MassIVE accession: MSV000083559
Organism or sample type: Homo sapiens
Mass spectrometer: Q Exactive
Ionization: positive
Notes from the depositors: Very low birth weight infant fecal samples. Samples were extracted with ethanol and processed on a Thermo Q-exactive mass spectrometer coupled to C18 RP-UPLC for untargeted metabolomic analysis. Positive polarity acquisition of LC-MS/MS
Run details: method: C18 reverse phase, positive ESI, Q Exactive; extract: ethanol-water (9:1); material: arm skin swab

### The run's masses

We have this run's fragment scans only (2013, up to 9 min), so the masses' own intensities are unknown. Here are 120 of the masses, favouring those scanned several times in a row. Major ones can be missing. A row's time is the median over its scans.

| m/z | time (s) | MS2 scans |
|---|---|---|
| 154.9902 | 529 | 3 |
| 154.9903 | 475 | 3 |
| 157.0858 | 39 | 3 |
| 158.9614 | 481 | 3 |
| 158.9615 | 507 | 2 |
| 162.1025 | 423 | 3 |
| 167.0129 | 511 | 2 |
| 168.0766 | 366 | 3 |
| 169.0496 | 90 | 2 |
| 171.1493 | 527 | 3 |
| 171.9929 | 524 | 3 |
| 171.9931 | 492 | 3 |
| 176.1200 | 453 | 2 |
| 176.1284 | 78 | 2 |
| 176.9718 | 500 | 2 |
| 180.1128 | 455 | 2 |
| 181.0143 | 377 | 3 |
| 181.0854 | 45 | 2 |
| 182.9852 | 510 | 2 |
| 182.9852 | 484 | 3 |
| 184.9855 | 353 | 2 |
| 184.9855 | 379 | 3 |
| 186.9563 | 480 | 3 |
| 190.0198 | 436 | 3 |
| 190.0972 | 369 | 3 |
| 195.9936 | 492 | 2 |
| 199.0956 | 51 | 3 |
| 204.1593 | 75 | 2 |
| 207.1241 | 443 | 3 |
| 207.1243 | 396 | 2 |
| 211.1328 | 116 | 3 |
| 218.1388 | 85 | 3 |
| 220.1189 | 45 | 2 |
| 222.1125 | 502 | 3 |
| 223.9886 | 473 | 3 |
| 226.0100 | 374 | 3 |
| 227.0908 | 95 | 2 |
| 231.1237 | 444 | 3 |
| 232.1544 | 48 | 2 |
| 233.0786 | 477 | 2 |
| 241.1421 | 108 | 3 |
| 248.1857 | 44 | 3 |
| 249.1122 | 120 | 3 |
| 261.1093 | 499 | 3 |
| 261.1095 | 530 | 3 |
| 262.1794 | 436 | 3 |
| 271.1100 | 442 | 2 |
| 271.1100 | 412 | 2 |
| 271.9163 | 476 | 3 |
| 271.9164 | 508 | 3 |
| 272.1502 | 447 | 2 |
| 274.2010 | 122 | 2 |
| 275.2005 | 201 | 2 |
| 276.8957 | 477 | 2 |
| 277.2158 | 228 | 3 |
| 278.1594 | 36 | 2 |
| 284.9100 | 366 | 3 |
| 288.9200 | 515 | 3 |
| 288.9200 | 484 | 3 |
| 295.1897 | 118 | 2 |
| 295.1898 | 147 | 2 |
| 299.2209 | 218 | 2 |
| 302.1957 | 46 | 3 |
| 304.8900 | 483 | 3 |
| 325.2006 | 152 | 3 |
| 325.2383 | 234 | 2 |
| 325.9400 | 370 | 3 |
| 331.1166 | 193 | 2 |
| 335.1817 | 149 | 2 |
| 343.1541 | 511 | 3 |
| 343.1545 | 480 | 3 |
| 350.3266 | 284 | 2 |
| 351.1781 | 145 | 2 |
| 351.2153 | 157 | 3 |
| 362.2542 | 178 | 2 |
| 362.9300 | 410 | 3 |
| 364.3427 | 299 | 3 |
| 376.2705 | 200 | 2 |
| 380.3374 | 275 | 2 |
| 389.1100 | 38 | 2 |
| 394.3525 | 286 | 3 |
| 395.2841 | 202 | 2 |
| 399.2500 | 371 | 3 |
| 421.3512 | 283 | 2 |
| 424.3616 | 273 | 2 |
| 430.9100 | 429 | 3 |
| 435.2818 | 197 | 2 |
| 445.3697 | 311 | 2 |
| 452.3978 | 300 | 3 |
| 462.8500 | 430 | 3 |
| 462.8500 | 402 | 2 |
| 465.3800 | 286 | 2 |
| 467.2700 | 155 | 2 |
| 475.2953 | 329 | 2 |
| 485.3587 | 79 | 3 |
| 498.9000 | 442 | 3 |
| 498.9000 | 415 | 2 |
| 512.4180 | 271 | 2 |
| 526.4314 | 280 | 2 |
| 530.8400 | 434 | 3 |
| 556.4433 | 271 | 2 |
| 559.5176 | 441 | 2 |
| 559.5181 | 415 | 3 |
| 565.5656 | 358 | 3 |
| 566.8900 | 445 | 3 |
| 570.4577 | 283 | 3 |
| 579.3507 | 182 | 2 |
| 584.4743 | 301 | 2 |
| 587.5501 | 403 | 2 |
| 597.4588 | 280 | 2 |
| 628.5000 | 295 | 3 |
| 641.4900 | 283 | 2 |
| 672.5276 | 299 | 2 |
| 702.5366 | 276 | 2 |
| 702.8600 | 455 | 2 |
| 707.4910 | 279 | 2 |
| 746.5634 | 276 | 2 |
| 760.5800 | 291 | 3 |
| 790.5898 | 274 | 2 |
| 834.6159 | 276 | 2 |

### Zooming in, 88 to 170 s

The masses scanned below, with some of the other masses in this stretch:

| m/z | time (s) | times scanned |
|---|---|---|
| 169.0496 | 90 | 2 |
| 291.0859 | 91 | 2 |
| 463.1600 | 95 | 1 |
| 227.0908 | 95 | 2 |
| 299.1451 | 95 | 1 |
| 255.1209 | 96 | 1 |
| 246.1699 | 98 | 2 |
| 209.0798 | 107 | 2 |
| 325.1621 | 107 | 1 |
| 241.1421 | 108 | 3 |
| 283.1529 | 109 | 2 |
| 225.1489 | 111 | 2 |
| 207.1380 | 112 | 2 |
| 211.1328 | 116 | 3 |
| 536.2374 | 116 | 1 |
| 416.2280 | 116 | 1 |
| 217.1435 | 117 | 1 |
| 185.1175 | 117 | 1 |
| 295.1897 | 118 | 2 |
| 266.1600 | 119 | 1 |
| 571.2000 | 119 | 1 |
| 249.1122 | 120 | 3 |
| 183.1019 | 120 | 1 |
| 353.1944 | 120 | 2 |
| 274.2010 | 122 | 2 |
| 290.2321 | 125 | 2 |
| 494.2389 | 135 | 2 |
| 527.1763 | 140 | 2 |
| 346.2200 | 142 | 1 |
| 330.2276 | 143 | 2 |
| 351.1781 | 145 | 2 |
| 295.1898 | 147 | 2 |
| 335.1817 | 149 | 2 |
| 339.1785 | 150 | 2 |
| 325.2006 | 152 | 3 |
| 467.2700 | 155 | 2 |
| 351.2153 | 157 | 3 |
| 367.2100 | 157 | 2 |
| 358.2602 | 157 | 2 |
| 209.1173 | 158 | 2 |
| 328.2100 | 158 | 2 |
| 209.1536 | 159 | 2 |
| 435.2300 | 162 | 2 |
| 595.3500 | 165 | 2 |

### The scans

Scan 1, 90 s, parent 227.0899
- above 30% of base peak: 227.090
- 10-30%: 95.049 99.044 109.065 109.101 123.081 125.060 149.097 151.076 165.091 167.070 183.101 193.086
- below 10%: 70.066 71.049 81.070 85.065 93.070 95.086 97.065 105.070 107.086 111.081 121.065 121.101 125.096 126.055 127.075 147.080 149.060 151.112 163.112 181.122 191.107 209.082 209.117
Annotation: Mass differences fit CO2 to 183.101. Fragments with one fitting formula: 109.101 C8H13+, 107.086 C8H11+, 105.070 C8H9+, 95.086 C7H11+, 93.070 C7H9+, 81.070 C6H9+, 70.066 C4H8N+. Formula: undetermined. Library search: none.

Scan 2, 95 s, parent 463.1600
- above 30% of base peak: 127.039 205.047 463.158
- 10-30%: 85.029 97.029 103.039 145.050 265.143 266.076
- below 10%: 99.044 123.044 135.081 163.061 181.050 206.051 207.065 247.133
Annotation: Tentatively COc1cc(C(O)C(CO)Oc2c(OC)cc(C(O)C(O)CO)cc2OC)ccc1O (C21H28O10, [M+Na]+). This scan alone may not settle the call. Estimated probability 0.55.
Chance of each structure for C21H28O10 [M+Na]+:
COc1cc(C(O)C(CO)Oc2c(OC)cc(C(O)C(O)CO)cc2OC)ccc1O, p=55%
other, p=45%
Peak formulas, by exact mass:
463.158 = precursor
266.076 = C11H15NaO6+•
265.143 = C15H21O4+
247.133 = C15H19O3+
207.065 = C11H11O4+
205.047 = C9H10NaO4+
181.050 = C9H9O4+
163.061 = C6H11O5+
145.050 = C6H9O4+
135.081 = C9H11O+
127.039 = C6H7O3+
123.044 = C7H7O2+
103.039 = C4H7O3+
99.044 = C5H7O2+
97.029 = C5H5O2+
85.029 = C4H5O2+

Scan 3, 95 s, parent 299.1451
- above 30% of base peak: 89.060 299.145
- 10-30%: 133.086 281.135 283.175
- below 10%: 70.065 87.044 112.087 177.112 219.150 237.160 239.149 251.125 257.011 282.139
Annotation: Mass differences fit H2O to 281.135. Fragments with one fitting formula: 89.060 C4H9O2+, 70.065 C4H8N+. Formula: undetermined. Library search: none.

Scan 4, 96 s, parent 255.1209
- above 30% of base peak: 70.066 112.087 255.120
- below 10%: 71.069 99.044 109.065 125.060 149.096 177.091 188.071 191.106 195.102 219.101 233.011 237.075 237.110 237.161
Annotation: Mass differences fit H2O to 237.110. Fragments with one fitting formula: 70.066 C4H8N+. Formula: undetermined. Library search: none.

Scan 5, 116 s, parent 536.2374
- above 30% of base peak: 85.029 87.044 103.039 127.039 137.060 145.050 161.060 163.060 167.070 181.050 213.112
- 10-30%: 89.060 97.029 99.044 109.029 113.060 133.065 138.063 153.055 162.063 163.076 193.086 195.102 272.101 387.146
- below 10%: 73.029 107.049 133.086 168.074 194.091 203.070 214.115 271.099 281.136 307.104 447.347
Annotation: Likely formula C23H34O13 ([M+NH4]+, ion C23H38NO13+). Estimated probability 0.91.
Peak formulas, by exact mass:
387.146 = C21H23O7+
307.104 = C12H19O9+
213.112 = C11H17O4+
203.070 = C12H11O3+
195.102 = C11H15O3+
193.086 = C11H13O3+
181.050 = C9H9O4+
167.070 = C9H11O3+
163.076 = C10H11O2+
163.060 = C6H11O5+
161.060 = C10H9O2+
153.055 = C8H9O3+
145.050 = C6H9O4+
137.060 = C8H9O2+
133.086 = C6H13O3+
133.065 = C9H9O+
127.039 = C6H7O3+
113.060 = C6H9O2+
109.029 = C6H5O2+
107.049 = C7H7O+
103.039 = C4H7O3+
99.044 = C5H7O2+
97.029 = C5H5O2+
89.060 = C4H9O2+
87.044 = C4H7O2+
85.029 = C4H5O2+
73.029 = C3H5O2+

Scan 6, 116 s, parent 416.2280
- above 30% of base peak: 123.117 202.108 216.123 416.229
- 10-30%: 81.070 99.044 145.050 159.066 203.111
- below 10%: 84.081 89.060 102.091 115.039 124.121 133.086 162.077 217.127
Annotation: Likely formula C20H33NO8 ([M+H]+, ion C20H34NO8+). Estimated probability 0.95.
Peak formulas, by exact mass:
416.229 = precursor
216.123 = C10H18NO4+
202.108 = C9H16NO4+
162.077 = C6H12NO4+
159.066 = C7H11O4+
145.050 = C6H9O4+
133.086 = C6H13O3+
123.117 = C9H15+
115.039 = C5H7O3+
102.091 = C5H12NO+
99.044 = C5H7O2+
89.060 = C4H9O2+
84.081 = C5H10N+
81.070 = C6H9+

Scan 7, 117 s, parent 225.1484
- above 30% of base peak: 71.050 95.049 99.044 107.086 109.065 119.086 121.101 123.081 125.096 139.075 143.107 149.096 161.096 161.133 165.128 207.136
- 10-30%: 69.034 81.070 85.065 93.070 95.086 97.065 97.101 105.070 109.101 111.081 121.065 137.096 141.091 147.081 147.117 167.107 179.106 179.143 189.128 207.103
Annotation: Likely formula C13H20O3 ([M+H]+, ion C13H21O3+). Estimated probability 0.90.
Peak formulas, by exact mass:
189.128 = C13H17O+
179.143 = C12H19O+
179.106 = C11H15O2+
167.107 = C10H15O2+
165.128 = C11H17O+
161.133 = C12H17+
161.096 = C11H13O+
149.096 = C10H13O+
147.117 = C11H15+
147.081 = C10H11O+
143.107 = C8H15O2+
141.091 = C8H13O2+
139.075 = C8H11O2+
137.096 = C9H13O+
121.065 = C8H9O+
119.086 = C9H11+
111.081 = C7H11O+
109.101 = C8H13+
109.065 = C7H9O+
107.086 = C8H11+
105.070 = C8H9+
99.044 = C5H7O2+
97.101 = C7H13+
97.065 = C6H9O+
95.086 = C7H11+
95.049 = C6H7O+
93.070 = C7H9+
85.065 = C5H9O+
81.070 = C6H9+
71.050 = C4H7O+
69.034 = C4H5O+

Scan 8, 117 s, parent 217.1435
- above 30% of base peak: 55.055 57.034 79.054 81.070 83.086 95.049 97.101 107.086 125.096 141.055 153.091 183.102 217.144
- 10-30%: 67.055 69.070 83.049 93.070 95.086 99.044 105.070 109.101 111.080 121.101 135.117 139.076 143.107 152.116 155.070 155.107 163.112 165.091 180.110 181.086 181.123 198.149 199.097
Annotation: The ion is C11H21O4+. Estimated probability 1.00.
Peak formulas, by exact mass:
217.144 = precursor
183.102 = C10H15O3+
181.123 = C11H17O2+
165.091 = C10H13O2+
163.112 = C11H15O+
155.107 = C9H15O2+
155.070 = C8H11O3+
153.091 = C9H13O2+
143.107 = C8H15O2+
139.076 = C8H11O2+
135.117 = C10H15+
111.080 = C7H11O+
109.101 = C8H13+
107.086 = C8H11+
105.070 = C8H9+
99.044 = C5H7O2+
97.101 = C7H13+
95.086 = C7H11+
95.049 = C6H7O+
93.070 = C7H9+
83.086 = C6H11+
83.049 = C5H7O+
81.070 = C6H9+
79.054 = C6H7+
69.070 = C5H9+
67.055 = C5H7+
57.034 = C3H5O+
55.055 = C4H7+

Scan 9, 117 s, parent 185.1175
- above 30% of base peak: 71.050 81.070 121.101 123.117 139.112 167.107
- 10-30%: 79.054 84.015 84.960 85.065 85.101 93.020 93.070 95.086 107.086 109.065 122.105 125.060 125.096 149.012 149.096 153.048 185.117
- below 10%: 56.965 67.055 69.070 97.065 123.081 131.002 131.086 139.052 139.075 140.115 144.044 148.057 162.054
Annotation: The ion is C10H17O3+. Estimated probability 1.00.
Peak formulas, by exact mass:
185.117 = precursor
167.107 = C10H15O2+
149.096 = C10H13O+
139.112 = C9H15O+
139.075 = C8H11O2+
131.086 = C10H11+
125.060 = C7H9O2+
123.117 = C9H15+
109.065 = C7H9O+
107.086 = C8H11+
97.065 = C6H9O+
95.086 = C7H11+
93.070 = C7H9+
85.101 = C6H13+
85.065 = C5H9O+
81.070 = C6H9+
79.054 = C6H7+
71.050 = C4H7O+
69.070 = C5H9+
67.055 = C5H7+

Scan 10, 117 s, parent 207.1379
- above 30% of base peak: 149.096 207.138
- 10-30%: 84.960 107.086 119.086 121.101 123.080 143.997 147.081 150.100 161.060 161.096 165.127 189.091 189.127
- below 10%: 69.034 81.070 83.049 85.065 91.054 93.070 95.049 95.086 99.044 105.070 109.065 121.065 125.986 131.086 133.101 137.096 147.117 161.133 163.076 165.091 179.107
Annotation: The ion is C13H19O2+. May be an in-source fragment. Estimated probability 1.00.
Peak formulas, by exact mass:
207.138 = precursor
189.127 = C13H17O+
179.107 = C11H15O2+
165.127 = C11H17O+
165.091 = C10H13O2+
163.076 = C10H11O2+
161.133 = C12H17+
161.096 = C11H13O+
149.096 = C10H13O+
147.117 = C11H15+
147.081 = C10H11O+
137.096 = C9H13O+
133.101 = C10H13+
131.086 = C10H11+
121.065 = C8H9O+
119.086 = C9H11+
109.065 = C7H9O+
107.086 = C8H11+
105.070 = C8H9+
99.044 = C5H7O2+
95.086 = C7H11+
95.049 = C6H7O+
93.070 = C7H9+
91.054 = C7H7+
85.065 = C5H9O+
83.049 = C5H7O+
81.070 = C6H9+
69.034 = C4H5O+

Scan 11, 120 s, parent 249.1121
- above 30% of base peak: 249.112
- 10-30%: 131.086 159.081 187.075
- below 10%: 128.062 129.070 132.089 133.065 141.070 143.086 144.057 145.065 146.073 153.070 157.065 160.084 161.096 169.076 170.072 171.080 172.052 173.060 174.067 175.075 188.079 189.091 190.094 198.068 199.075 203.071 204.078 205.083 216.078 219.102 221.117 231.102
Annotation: The ion is C14H17O4+. Estimated probability 1.00.
Peak formulas, by exact mass:
249.112 = precursor
231.102 = C14H15O3+
221.117 = C13H17O3+
219.102 = C13H15O3+
216.078 = C13H12O3+•
204.078 = C12H12O3+•
203.071 = C12H11O3+
199.075 = C13H11O2+
189.091 = C12H13O2+
187.075 = C12H11O2+
175.075 = C11H11O2+
173.060 = C11H9O2+
171.080 = C12H11O+
170.072 = C12H10O+•
161.096 = C11H13O+
159.081 = C11H11O+
157.065 = C11H9O+
153.070 = C12H9+
145.065 = C10H9O+
144.057 = C10H8O+•
143.086 = C11H11+
141.070 = C11H9+
133.065 = C9H9O+
131.086 = C10H11+
129.070 = C10H9+

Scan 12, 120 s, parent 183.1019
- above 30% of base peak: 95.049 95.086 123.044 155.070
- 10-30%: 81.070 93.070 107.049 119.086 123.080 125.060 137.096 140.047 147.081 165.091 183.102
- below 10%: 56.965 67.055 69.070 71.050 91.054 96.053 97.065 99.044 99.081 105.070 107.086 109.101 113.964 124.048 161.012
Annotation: The ion is C10H15O3+. Estimated probability 1.00.
Peak formulas, by exact mass:
183.102 = precursor
165.091 = C10H13O2+
155.070 = C8H11O3+
147.081 = C10H11O+
140.047 = C7H8O3+•
137.096 = C9H13O+
125.060 = C7H9O2+
123.044 = C7H7O2+
119.086 = C9H11+
109.101 = C8H13+
107.086 = C8H11+
107.049 = C7H7O+
105.070 = C8H9+
99.081 = C6H11O+
99.044 = C5H7O2+
97.065 = C6H9O+
95.086 = C7H11+
95.049 = C6H7O+
93.070 = C7H9+
91.054 = C7H7+
81.070 = C6H9+
71.050 = C4H7O+
69.070 = C5H9+
67.055 = C5H7+

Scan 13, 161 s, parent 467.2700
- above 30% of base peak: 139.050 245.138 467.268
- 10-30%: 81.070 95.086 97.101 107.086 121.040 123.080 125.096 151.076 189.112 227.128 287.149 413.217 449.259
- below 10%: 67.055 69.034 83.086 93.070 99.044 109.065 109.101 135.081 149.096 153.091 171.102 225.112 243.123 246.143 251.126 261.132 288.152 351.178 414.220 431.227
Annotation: Mass differences fit H2O to 449.259. Fragments with one fitting formula: 109.101 C8H13+, 107.086 C8H11+, 97.101 C7H13+, 95.086 C7H11+, 93.070 C7H9+, 83.086 C6H11+, 81.070 C6H9+, 67.055 C5H7+. Formula: undetermined. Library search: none.

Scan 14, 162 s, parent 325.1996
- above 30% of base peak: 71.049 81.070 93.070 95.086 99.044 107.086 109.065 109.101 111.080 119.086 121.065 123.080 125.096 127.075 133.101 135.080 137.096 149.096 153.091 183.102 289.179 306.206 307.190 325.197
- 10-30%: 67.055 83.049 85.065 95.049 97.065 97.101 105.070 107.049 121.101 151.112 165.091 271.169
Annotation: Best ion formula, uncertain: C18H29O5+. This scan alone may not settle the call. Estimated probability 0.85.
Peak formulas, by exact mass:
325.197 = precursor
307.190 = C18H27O4+
289.179 = C18H25O3+
271.169 = C18H23O2+
183.102 = C10H15O3+
165.091 = C10H13O2+
153.091 = C9H13O2+
151.112 = C10H15O+
149.096 = C10H13O+
137.096 = C9H13O+
135.080 = C9H11O+
133.101 = C10H13+
127.075 = C7H11O2+
121.065 = C8H9O+
119.086 = C9H11+
111.080 = C7H11O+
109.101 = C8H13+
109.065 = C7H9O+
107.086 = C8H11+
107.049 = C7H7O+
105.070 = C8H9+
99.044 = C5H7O2+
97.101 = C7H13+
97.065 = C6H9O+
95.086 = C7H11+
95.049 = C6H7O+
93.070 = C7H9+
85.065 = C5H9O+
83.049 = C5H7O+
81.070 = C6H9+
71.049 = C4H7O+
67.055 = C5H7+

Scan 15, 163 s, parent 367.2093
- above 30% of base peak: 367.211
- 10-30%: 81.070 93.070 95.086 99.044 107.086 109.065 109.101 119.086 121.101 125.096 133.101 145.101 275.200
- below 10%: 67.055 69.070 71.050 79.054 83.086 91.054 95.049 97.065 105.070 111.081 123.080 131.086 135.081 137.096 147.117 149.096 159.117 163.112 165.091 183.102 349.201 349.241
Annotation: Likely formula C20H30O6 ([M+H]+, ion C20H31O6+). This scan alone may not settle the call. Estimated probability 0.73.
Peak formulas, by exact mass:
367.211 = precursor
349.201 = C20H29O5+
275.200 = C18H27O2+
183.102 = C10H15O3+
165.091 = C10H13O2+
163.112 = C11H15O+
159.117 = C12H15+
149.096 = C10H13O+
147.117 = C11H15+
145.101 = C11H13+
137.096 = C9H13O+
135.081 = C9H11O+
133.101 = C10H13+
131.086 = C10H11+
119.086 = C9H11+
111.081 = C7H11O+
109.101 = C8H13+
109.065 = C7H9O+
107.086 = C8H11+
105.070 = C8H9+
99.044 = C5H7O2+
97.065 = C6H9O+
95.086 = C7H11+
95.049 = C6H7O+
93.070 = C7H9+
91.054 = C7H7+
83.086 = C6H11+
81.070 = C6H9+
79.054 = C6H7+
71.050 = C4H7O+
69.070 = C5H9+
67.055 = C5H7+

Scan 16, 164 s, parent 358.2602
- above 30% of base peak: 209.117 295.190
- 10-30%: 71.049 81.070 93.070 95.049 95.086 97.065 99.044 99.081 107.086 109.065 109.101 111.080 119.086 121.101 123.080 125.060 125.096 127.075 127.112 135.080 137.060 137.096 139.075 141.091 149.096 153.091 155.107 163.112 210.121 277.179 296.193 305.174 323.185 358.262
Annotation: Best ion formula, uncertain: C19H36NO5+. Estimated probability 0.64.
Peak formulas, by exact mass:
358.262 = precursor
295.190 = C17H27O4+
277.179 = C17H25O3+
163.112 = C11H15O+
155.107 = C9H15O2+
153.091 = C9H13O2+
149.096 = C10H13O+
141.091 = C8H13O2+
139.075 = C8H11O2+
137.096 = C9H13O+
137.060 = C8H9O2+
135.080 = C9H11O+
127.112 = C8H15O+
127.075 = C7H11O2+
125.060 = C7H9O2+
119.086 = C9H11+
111.080 = C7H11O+
109.101 = C8H13+
109.065 = C7H9O+
107.086 = C8H11+
99.081 = C6H11O+
99.044 = C5H7O2+
97.065 = C6H9O+
95.086 = C7H11+
95.049 = C6H7O+
93.070 = C7H9+
81.070 = C6H9+
71.049 = C4H7O+

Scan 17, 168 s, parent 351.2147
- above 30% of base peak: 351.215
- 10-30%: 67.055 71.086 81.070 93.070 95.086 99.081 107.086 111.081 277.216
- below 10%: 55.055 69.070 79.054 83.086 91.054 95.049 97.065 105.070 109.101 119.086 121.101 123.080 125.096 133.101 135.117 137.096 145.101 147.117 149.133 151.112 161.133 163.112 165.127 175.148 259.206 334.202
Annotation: Best ion formula, uncertain: C20H31O5+. This scan alone may not settle the call. Estimated probability 0.85.
Peak formulas, by exact mass:
351.215 = precursor
277.216 = C18H29O2+
259.206 = C18H27O+
175.148 = C13H19+
165.127 = C11H17O+
163.112 = C11H15O+
161.133 = C12H17+
151.112 = C10H15O+
149.133 = C11H17+
147.117 = C11H15+
145.101 = C11H13+
137.096 = C9H13O+
135.117 = C10H15+
133.101 = C10H13+
119.086 = C9H11+
111.081 = C7H11O+
109.101 = C8H13+
107.086 = C8H11+
105.070 = C8H9+
99.081 = C6H11O+
97.065 = C6H9O+
95.086 = C7H11+
95.049 = C6H7O+
93.070 = C7H9+
91.054 = C7H7+
83.086 = C6H11+
81.070 = C6H9+
79.054 = C6H7+
71.086 = C5H11+
69.070 = C5H9+
67.055 = C5H7+
55.055 = C4H7+

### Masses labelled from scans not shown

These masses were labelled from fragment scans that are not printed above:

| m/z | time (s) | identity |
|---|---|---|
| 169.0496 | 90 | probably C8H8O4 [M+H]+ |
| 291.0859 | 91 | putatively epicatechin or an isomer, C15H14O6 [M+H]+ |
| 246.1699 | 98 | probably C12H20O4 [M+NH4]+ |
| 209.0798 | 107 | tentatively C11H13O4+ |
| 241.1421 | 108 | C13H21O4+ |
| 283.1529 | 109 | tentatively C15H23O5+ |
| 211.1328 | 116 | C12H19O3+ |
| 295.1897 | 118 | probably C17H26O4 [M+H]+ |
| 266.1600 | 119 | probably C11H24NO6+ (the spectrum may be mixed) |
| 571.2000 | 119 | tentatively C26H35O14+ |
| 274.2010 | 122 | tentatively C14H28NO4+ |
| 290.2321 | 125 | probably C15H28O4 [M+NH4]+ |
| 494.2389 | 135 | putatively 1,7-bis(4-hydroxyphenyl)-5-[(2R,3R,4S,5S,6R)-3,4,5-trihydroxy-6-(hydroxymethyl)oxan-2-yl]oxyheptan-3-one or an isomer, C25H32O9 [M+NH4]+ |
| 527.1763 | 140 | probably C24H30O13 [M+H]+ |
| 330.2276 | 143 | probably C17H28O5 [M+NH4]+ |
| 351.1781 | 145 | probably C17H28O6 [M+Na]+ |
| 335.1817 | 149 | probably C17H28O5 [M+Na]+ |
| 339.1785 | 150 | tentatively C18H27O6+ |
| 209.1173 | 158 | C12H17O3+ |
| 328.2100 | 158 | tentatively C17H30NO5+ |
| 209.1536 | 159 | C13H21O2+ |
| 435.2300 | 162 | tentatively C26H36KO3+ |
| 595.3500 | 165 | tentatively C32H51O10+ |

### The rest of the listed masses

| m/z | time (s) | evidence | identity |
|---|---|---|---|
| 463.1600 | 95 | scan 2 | tentatively COc1cc(C(O)C(CO)Oc2c(OC)cc(C(O)C(O)CO)cc2OC)ccc1O, C21H28O10 [M+Na]+ |
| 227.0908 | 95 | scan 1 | unassigned |
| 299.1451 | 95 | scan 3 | unassigned |
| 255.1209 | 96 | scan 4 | unassigned |
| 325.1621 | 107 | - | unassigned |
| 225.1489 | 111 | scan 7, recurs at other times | probably C13H20O3 [M+H]+ (perhaps background, or a peak's tail) |
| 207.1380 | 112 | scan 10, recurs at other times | C13H19O2+ (perhaps background, or a peak's tail) |
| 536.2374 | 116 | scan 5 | probably C23H34O13 [M+NH4]+ |
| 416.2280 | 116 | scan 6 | probably C20H33NO8 [M+H]+ |
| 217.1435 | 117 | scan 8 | C11H21O4+ |
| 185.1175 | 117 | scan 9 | C10H17O3+ |
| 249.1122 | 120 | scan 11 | C14H17O4+ |
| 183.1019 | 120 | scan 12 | C10H15O3+ |
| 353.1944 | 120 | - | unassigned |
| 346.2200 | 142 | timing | probably [M+NH4]+ of the molecule that gives 351.1781 (C17H28O6) |
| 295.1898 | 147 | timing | probably [M+H-H2O]+ of the molecule that gives 330.2276 (C17H28O5) |
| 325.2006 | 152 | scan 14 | tentatively C18H29O5+ |
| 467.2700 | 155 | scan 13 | unassigned |
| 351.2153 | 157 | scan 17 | tentatively C20H31O5+ |
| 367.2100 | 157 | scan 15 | probably C20H30O6 [M+H]+ |
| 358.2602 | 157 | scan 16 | tentatively C19H36NO5+ |

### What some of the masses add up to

- At 143 s, 2 masses probably come from one molecule, C17H28O5: 330.2276 [M+NH4]+ and 295.1898 [M+H-H2O]+.
- At 145 s, 2 masses probably come from one molecule, C17H28O6: 351.1781 [M+Na]+ and 346.2200 [M+NH4]+.